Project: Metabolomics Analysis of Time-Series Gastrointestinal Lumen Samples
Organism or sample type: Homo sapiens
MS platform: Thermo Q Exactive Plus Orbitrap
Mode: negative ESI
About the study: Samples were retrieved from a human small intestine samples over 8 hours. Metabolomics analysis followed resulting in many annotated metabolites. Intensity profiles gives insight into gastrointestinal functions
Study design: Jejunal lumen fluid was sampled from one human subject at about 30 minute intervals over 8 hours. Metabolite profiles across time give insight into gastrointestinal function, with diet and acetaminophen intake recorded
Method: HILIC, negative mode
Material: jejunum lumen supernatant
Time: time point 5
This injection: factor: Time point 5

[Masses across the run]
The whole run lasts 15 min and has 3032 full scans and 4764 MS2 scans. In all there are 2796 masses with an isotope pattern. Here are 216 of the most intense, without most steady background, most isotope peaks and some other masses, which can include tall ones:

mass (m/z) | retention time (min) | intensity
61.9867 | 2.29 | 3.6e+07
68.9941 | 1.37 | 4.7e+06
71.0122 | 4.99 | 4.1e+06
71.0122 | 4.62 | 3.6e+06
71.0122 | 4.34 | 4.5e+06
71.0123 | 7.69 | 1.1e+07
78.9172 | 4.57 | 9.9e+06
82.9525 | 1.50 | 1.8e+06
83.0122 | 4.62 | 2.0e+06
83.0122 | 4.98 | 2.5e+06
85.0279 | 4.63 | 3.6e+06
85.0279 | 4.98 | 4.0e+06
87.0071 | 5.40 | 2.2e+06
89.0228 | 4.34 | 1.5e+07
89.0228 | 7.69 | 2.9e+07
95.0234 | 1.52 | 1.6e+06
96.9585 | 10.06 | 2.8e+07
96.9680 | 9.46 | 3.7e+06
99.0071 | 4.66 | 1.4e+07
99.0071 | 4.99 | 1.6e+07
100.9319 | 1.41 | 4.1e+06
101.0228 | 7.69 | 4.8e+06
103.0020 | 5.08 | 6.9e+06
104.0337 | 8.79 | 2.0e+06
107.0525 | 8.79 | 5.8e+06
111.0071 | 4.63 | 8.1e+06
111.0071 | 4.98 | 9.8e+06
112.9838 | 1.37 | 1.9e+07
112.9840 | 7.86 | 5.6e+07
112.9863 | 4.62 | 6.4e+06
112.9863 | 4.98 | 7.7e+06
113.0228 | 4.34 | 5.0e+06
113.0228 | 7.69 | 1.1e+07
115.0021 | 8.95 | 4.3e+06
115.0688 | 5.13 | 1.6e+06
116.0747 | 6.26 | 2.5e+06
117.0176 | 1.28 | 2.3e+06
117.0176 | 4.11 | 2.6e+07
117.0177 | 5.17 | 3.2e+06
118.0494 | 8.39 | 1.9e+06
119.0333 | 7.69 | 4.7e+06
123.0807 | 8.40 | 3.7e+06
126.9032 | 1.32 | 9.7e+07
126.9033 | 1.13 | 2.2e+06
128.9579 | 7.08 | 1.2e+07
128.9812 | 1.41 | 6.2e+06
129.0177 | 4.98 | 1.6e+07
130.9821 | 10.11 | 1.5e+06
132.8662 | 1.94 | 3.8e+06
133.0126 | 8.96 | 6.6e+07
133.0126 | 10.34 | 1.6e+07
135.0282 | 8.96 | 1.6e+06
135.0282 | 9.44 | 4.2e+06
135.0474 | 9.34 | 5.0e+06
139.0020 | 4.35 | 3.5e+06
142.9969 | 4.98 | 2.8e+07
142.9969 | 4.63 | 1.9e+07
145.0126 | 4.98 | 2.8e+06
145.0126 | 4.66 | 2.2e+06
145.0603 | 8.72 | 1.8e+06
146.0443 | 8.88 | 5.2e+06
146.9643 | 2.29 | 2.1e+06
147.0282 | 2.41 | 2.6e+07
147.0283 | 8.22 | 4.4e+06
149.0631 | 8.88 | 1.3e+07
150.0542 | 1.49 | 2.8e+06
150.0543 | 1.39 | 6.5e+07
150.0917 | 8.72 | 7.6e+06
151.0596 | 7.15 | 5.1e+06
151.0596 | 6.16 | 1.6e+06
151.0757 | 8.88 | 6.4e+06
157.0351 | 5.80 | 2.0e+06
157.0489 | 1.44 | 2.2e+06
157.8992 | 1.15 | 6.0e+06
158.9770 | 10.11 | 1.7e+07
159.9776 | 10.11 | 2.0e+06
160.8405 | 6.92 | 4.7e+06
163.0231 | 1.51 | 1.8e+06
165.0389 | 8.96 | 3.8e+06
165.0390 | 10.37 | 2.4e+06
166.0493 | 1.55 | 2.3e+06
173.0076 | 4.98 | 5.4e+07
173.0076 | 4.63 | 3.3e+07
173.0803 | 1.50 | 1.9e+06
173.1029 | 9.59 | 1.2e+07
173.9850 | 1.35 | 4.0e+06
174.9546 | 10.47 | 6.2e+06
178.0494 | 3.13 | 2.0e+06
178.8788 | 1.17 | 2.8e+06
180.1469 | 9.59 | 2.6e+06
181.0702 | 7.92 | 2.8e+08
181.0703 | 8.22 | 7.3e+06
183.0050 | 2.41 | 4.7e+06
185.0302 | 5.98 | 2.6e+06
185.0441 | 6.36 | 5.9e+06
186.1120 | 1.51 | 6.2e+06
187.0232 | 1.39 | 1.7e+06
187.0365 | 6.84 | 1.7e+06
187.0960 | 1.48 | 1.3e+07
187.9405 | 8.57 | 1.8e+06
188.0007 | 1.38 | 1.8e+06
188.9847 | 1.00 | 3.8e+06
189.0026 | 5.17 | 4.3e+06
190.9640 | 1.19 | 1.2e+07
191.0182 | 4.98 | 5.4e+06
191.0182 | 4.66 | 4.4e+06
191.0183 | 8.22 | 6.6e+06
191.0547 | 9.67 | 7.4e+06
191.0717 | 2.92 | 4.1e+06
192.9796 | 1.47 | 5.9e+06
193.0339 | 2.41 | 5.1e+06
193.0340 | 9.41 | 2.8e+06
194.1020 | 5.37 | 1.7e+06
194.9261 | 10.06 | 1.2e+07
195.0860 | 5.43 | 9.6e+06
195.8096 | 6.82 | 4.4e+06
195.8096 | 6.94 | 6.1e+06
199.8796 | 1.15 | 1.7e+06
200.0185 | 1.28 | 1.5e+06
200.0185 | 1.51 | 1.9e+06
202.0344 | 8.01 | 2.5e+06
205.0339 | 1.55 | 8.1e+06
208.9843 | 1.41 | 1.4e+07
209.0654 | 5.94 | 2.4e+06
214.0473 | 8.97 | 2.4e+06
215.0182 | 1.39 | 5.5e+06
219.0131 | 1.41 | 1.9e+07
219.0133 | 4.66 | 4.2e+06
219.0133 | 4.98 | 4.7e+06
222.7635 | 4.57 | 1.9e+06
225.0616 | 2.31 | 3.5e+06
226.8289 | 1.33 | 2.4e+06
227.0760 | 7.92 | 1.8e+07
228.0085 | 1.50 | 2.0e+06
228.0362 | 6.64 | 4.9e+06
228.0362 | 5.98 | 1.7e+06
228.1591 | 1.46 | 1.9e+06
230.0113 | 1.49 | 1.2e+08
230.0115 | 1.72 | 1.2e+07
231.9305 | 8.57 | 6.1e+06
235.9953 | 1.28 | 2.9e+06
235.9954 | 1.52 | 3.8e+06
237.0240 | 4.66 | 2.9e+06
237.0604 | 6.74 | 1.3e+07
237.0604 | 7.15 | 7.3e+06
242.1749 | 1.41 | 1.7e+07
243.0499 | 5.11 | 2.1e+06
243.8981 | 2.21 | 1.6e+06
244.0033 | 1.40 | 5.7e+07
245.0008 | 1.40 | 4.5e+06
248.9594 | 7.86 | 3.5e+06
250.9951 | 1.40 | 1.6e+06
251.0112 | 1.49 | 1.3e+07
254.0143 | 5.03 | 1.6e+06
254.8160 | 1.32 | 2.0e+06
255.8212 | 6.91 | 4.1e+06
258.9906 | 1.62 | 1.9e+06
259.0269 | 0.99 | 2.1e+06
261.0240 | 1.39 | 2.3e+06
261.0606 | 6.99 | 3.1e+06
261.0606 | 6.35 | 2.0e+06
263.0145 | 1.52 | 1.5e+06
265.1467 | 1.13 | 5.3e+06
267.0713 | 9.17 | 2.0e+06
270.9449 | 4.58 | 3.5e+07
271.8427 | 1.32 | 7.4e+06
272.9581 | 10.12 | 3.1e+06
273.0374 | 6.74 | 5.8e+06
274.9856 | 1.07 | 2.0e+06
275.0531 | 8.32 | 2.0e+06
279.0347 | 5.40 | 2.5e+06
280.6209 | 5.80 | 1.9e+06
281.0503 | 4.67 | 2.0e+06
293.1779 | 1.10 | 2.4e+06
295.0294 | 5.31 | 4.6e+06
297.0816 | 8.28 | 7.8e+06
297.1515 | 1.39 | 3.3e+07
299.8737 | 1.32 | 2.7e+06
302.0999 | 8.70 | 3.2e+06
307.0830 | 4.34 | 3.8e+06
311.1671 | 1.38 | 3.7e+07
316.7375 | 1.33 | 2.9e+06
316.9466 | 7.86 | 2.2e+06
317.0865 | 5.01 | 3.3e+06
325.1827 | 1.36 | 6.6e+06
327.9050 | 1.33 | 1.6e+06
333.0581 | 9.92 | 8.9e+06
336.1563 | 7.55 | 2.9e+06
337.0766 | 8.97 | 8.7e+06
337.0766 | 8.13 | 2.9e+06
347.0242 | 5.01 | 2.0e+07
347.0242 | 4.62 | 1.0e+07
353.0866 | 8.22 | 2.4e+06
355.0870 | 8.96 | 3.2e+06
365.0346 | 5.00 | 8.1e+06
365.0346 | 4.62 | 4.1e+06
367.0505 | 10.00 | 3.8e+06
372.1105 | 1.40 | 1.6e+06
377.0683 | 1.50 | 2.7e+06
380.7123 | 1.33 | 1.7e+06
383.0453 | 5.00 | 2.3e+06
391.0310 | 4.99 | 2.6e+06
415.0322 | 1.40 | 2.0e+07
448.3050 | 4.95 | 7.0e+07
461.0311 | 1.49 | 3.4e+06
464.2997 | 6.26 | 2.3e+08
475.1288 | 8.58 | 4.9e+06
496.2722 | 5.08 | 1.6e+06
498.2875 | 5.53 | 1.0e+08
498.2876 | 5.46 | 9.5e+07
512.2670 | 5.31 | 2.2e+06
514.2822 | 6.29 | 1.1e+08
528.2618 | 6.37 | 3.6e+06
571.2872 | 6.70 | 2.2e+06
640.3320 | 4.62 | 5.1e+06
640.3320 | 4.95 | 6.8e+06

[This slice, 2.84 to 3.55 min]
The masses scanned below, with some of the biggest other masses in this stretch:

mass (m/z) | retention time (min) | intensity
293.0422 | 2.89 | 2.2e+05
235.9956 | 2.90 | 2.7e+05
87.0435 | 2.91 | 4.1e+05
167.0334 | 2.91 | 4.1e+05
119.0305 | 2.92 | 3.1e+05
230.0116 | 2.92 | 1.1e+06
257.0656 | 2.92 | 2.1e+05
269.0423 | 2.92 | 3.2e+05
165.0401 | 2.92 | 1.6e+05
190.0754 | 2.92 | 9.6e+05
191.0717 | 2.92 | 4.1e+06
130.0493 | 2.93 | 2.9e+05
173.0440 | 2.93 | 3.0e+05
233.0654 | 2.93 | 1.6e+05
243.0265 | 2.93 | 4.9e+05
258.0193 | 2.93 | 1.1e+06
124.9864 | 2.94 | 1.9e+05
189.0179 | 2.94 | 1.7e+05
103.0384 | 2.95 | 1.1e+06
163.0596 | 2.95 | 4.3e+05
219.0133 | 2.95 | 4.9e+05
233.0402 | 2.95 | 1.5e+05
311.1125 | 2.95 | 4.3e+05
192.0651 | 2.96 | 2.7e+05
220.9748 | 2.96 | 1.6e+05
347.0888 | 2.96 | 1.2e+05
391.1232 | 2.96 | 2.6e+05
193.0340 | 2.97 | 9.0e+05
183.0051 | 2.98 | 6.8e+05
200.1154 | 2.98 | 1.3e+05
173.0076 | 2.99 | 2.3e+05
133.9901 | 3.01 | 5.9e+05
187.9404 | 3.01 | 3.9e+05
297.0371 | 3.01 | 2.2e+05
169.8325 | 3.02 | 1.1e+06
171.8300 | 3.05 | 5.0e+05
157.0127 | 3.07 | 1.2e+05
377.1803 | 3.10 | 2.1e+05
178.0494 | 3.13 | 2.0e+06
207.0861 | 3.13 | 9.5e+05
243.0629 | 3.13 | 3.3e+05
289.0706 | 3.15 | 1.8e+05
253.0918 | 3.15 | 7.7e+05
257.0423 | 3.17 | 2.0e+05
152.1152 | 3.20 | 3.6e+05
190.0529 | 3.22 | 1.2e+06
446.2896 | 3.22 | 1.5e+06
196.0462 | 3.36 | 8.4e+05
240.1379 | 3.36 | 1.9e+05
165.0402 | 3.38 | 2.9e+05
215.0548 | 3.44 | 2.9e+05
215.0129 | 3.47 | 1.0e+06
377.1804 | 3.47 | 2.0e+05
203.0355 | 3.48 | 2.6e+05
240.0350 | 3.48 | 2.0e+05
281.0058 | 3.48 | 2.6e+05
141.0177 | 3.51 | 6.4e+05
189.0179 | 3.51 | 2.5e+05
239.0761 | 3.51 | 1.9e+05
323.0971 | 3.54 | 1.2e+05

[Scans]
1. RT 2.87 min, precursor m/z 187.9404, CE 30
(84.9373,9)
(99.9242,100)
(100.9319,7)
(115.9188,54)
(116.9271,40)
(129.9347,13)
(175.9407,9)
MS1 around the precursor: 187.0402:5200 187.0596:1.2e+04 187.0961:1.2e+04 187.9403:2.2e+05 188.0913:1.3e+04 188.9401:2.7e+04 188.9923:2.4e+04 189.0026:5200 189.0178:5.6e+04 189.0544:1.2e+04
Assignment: Reads as inorganic or metal-containing ion. Estimated probability 0.80.

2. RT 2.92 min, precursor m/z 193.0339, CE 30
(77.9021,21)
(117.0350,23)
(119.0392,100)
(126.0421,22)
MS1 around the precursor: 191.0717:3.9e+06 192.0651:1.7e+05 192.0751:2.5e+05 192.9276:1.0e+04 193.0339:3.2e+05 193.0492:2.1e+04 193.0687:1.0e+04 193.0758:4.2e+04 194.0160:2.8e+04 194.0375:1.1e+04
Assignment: Ion formula probably C6H9O7-. Another ion of the same compound would help confirm this.

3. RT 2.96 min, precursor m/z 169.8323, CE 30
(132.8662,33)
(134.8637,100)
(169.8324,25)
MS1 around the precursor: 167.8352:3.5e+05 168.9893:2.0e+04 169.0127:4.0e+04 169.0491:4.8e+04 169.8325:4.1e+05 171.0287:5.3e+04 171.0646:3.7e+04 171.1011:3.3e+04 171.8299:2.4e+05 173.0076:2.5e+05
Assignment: Reads as inorganic or metal-containing ion. This scan alone may not settle the call. Estimated probability 0.78.

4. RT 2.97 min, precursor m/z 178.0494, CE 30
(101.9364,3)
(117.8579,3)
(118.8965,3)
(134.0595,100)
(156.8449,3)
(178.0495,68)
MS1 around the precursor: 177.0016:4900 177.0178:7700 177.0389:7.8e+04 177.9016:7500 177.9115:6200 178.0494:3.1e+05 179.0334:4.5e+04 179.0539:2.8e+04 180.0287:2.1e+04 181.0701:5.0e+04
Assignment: Likely formula C9H9NO3 ([M-H]-, ion C9H8NO3-). Estimated probability 0.92.
Annotated peaks: 178.0495 precursor; 134.0595 C8H8NO-

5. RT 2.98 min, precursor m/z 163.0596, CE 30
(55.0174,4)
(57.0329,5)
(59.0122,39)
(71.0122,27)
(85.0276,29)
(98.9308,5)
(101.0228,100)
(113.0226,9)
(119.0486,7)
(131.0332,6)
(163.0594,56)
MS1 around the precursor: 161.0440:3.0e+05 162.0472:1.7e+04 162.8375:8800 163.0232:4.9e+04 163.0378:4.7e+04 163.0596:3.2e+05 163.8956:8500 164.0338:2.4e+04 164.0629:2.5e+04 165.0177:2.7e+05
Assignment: Ion formula C6H11O5-; adduct and structure open. Estimated probability 1.00.
Annotated peaks: 163.0594 precursor; 131.0332 C5H7O4-; 113.0226 C5H5O3-; 101.0228 C4H5O3-; 85.0276 C4H5O2-; 71.0122 C3H3O2-; 59.0122 C2H3O2-; 57.0329 C3H5O-; 55.0174 C3H3O-

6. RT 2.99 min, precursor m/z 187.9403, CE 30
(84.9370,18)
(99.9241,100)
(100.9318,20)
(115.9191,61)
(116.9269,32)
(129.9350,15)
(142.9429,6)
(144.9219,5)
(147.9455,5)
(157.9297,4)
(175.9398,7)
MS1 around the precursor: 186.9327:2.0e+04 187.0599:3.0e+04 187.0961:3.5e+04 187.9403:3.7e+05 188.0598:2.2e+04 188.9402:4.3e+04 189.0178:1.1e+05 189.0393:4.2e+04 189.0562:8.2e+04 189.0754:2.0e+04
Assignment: Reads as inorganic or metal-containing ion. Estimated probability 0.80.

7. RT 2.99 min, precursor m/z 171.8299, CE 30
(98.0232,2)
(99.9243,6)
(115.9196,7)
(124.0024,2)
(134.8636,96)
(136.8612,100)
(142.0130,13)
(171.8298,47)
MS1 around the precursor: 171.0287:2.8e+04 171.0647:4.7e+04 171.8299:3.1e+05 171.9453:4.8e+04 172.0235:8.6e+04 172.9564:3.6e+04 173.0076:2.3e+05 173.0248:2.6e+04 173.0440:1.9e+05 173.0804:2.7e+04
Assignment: Reads as inorganic or metal-containing ion. This scan alone may not settle the call. Estimated probability 0.78.

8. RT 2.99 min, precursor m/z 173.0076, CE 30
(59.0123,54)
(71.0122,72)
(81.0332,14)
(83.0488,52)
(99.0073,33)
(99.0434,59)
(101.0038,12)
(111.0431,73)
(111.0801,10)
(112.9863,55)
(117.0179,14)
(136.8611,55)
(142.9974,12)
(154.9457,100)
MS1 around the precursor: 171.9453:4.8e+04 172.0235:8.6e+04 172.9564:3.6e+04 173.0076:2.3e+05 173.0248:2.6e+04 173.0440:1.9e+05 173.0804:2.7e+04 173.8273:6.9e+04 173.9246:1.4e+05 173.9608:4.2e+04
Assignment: Ion formula C6H5O6-; adduct and structure open. Much of the strong signal is not assigned to this ion. The spectrum may be mixed.

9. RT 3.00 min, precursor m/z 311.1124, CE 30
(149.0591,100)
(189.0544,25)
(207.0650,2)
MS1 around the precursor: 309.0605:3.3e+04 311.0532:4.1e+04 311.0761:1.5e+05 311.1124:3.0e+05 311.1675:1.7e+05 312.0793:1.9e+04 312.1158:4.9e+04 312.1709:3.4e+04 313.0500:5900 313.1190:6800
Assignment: Ion formula C15H19O7-; adduct and structure open. This scan alone may not settle the call. Estimated probability 0.90. The spectrum may be mixed.
Annotated peaks: 189.0544 C11H9O3-; 149.0591 C9H9O2-

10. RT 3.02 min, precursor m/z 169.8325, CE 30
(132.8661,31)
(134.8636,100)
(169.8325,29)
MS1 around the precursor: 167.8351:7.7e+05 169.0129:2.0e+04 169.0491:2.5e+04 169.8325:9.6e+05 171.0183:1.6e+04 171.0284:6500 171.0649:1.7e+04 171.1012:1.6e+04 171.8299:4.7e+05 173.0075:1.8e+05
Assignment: Reads as inorganic or metal-containing ion. This scan alone may not settle the call. Estimated probability 0.78.

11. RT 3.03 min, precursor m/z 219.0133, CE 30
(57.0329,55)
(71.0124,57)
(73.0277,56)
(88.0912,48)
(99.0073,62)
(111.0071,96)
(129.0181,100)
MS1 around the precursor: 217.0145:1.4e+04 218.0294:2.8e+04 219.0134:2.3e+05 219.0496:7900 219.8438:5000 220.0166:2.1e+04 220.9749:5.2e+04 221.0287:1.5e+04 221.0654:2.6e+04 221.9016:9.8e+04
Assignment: Ion formula C7H7O8-; adduct and structure open. Estimated probability 0.99.
Annotated peaks: 129.0181 C5H5O4-; 111.0071 C5H3O3-; 99.0073 C4H3O3-; 73.0277 C3H5O2-; 71.0124 C3H3O2-; 57.0329 C3H5O-

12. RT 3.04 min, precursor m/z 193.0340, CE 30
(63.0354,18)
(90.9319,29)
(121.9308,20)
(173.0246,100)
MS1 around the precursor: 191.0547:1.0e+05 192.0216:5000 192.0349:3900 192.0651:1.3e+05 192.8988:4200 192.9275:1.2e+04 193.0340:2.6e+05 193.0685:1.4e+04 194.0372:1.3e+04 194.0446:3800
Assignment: Ion formula C6H9O7-; adduct and structure open. Another ion of the same compound would help confirm this. Much of the strong signal is not assigned to this ion.

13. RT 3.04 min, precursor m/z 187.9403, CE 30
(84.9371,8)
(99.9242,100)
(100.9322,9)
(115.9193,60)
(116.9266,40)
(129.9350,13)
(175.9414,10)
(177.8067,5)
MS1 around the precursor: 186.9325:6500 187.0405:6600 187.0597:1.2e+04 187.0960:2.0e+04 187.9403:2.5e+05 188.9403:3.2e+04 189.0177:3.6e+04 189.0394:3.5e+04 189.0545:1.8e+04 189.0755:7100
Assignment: Reads as inorganic or metal-containing ion. Estimated probability 0.80.

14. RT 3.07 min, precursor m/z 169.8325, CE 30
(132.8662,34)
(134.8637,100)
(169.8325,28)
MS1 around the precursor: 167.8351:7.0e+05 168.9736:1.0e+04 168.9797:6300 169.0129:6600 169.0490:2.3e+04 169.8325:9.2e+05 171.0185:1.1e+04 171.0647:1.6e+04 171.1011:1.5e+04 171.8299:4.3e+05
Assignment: Reads as inorganic or metal-containing ion. This scan alone may not settle the call. Estimated probability 0.78.

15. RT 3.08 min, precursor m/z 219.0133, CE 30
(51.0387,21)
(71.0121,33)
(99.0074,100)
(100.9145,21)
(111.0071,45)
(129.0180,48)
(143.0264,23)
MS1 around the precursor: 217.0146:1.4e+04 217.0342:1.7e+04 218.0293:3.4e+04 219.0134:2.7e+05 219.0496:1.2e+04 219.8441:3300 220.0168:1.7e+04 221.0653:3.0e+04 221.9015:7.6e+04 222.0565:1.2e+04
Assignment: Ion formula probably C7H7O8-. Estimated probability 0.64.
Annotated peaks: 129.0180 C5H5O4-; 111.0071 C5H3O3-; 99.0074 C4H3O3-; 71.0121 C3H3O2-

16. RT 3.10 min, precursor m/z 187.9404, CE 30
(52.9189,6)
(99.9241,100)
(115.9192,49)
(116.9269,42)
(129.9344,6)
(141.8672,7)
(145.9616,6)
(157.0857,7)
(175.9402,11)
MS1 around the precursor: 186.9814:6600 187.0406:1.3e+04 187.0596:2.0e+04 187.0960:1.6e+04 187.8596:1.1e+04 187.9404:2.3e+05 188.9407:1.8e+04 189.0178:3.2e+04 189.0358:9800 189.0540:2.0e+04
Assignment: Reads as inorganic or metal-containing ion. Estimated probability 0.80.

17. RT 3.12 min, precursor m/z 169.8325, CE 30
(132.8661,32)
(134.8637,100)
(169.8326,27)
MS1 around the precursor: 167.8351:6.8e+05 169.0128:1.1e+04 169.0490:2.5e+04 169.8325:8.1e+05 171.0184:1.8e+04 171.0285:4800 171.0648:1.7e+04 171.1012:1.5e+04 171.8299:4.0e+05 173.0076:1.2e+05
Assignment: Reads as inorganic or metal-containing ion. This scan alone may not settle the call. Estimated probability 0.78.

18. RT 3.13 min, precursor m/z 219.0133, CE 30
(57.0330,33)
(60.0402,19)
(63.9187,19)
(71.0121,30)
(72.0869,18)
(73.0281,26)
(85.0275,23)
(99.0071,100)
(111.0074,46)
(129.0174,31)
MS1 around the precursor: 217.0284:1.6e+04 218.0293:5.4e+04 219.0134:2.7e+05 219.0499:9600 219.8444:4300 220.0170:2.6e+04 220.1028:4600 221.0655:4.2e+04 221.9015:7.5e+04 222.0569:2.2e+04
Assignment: Ion formula C7H7O8-; adduct and structure open. Estimated probability 0.99.
Annotated peaks: 129.0174 C5H5O4-; 111.0074 C5H3O3-; 99.0071 C4H3O3-; 85.0275 C4H5O2-; 73.0281 C3H5O2-; 71.0121 C3H3O2-; 57.0330 C3H5O-

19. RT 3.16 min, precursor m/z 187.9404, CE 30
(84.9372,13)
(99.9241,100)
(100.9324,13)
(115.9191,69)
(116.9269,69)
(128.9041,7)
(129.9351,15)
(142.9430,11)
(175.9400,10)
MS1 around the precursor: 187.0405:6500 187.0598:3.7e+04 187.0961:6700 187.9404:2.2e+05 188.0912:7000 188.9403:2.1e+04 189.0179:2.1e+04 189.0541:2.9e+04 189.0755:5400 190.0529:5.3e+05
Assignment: Reads as inorganic or metal-containing ion. Estimated probability 0.80.

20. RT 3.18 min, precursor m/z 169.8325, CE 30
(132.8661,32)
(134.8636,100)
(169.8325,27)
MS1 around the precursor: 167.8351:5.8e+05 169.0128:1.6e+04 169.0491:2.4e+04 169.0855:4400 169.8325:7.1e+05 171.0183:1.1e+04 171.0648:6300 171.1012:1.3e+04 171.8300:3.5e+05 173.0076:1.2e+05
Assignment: Reads as inorganic or metal-containing ion. This scan alone may not settle the call. Estimated probability 0.78.

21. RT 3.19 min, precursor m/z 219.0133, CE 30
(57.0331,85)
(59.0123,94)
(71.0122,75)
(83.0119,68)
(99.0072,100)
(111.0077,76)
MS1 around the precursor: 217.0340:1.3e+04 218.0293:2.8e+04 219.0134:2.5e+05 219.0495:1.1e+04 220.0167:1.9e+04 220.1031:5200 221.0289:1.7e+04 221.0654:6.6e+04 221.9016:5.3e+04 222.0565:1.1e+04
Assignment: Ion formula C7H7O8-; adduct and structure open. Estimated probability 0.99.
Annotated peaks: 111.0077 C5H3O3-; 99.0072 C4H3O3-; 83.0119 C4H3O2-; 71.0122 C3H3O2-; 59.0123 C2H3O2-; 57.0331 C3H5O-

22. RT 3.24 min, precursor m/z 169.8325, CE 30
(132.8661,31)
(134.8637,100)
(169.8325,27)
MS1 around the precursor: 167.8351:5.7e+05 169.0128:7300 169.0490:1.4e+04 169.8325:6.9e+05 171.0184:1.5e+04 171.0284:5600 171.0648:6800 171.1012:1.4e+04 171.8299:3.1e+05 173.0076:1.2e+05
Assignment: Reads as inorganic or metal-containing ion. This scan alone may not settle the call. Estimated probability 0.78.

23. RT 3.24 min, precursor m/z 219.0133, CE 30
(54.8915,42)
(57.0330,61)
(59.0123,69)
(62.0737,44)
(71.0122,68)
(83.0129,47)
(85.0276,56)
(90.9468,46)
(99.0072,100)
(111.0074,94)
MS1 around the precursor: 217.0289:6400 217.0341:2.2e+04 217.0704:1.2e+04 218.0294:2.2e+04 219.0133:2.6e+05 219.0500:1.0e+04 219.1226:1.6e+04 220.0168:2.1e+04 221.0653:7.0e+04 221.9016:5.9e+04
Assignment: Ion formula C7H7O8-; adduct and structure open. Estimated probability 0.99.
Annotated peaks: 111.0074 C5H3O3-; 99.0072 C4H3O3-; 85.0276 C4H5O2-; 83.0129 C4H3O2-; 71.0122 C3H3O2-; 59.0123 C2H3O2-; 57.0330 C3H5O-

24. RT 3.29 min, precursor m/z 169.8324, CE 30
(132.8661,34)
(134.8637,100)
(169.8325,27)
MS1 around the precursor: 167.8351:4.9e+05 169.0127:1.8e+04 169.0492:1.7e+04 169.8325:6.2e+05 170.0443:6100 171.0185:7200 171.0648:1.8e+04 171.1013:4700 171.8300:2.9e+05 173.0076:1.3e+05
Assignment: Reads as inorganic or metal-containing ion. This scan alone may not settle the call. Estimated probability 0.78.

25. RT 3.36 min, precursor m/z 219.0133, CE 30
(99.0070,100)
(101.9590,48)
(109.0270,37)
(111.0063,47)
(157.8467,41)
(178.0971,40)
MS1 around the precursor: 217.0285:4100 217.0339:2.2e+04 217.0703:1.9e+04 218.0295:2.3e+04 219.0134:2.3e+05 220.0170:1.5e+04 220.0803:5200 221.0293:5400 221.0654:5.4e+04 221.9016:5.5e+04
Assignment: Ion formula probably C7H7O8-. Estimated probability 0.82.
Annotated peaks: 111.0063 C5H3O3-; 99.0070 C4H3O3-

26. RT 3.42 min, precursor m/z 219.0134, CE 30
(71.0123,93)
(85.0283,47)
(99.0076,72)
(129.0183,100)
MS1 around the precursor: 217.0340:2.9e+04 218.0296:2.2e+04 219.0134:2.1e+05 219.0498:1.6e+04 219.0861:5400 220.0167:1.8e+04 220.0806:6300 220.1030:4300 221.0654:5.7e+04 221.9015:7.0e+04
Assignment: Ion formula probably C7H7O8-. Estimated probability 0.65.
Annotated peaks: 129.0183 C5H5O4-; 99.0076 C4H3O3-; 85.0283 C4H5O2-; 71.0123 C3H3O2-

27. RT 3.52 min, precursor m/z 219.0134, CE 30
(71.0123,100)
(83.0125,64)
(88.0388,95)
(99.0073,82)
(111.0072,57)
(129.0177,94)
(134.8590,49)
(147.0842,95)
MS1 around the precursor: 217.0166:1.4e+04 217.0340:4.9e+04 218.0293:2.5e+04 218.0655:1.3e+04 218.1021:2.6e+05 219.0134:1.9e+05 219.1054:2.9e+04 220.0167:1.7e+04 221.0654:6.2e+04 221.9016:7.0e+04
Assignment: Ion formula probably C7H7O8-. Estimated probability 0.64.
Annotated peaks: 129.0177 C5H5O4-; 111.0072 C5H3O3-; 99.0073 C4H3O3-; 83.0125 C4H3O2-; 71.0123 C3H3O2-

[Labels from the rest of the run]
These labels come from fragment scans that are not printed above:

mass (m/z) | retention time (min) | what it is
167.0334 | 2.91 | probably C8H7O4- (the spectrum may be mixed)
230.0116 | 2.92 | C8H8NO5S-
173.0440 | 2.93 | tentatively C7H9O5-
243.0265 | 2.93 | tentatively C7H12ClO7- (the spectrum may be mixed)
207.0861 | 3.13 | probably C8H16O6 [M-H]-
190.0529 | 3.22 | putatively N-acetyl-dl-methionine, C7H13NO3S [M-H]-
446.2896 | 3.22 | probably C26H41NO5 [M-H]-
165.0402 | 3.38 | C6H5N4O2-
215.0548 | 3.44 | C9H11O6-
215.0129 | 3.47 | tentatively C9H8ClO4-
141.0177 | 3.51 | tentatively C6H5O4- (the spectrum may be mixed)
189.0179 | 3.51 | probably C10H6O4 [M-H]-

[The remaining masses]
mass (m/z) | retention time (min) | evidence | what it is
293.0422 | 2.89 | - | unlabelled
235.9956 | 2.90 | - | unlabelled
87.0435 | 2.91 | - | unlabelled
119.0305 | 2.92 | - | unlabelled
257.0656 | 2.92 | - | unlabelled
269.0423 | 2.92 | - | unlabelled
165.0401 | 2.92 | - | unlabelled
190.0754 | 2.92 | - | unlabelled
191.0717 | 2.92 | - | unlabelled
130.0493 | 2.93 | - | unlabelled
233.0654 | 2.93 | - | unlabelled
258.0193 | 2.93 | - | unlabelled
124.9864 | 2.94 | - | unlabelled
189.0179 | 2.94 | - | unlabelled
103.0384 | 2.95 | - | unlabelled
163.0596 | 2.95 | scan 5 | C6H11O5-
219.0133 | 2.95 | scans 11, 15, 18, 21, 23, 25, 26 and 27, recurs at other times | C7H7O8- (perhaps background, or a peak's tail)
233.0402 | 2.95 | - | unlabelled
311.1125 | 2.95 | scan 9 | probably C15H19O7- (the spectrum may be mixed)
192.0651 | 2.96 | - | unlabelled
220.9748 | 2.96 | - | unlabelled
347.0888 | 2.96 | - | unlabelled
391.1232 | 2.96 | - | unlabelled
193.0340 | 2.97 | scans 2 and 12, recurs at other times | tentatively C6H9O7- (perhaps background, or a peak's tail)
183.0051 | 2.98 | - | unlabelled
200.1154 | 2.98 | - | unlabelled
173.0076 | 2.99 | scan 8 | probably C6H5O6- (the spectrum may be mixed)
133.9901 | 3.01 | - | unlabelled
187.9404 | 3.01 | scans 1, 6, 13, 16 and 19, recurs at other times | probably an inorganic or metal-containing ion (perhaps background, or a peak's tail)
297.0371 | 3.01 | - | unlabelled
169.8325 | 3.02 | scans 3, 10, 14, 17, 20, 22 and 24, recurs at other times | probably an inorganic or metal-containing ion (perhaps background, or a peak's tail)
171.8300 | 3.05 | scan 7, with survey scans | probably an isotope peak of 169.8325
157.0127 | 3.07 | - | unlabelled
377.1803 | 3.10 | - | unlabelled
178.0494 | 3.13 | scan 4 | probably C9H9NO3 [M-H]-
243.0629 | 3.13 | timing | probably [M+Cl]- of the molecule that gives 207.0861 (C8H16O6)
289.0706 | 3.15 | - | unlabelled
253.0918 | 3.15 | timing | probably [M+HCOO]- of the molecule that gives 207.0861 (C8H16O6)
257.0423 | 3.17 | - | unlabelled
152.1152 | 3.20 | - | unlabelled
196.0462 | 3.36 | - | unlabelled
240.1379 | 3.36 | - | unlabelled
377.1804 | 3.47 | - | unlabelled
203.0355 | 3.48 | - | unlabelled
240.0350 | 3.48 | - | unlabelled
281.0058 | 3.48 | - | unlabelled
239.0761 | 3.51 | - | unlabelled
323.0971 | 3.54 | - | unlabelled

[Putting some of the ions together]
- At 3.13 min, 3 masses probably come from one molecule, C8H16O6: 207.0861 [M-H]-, 253.0918 [M+HCOO]- and 243.0629 [M+Cl]-.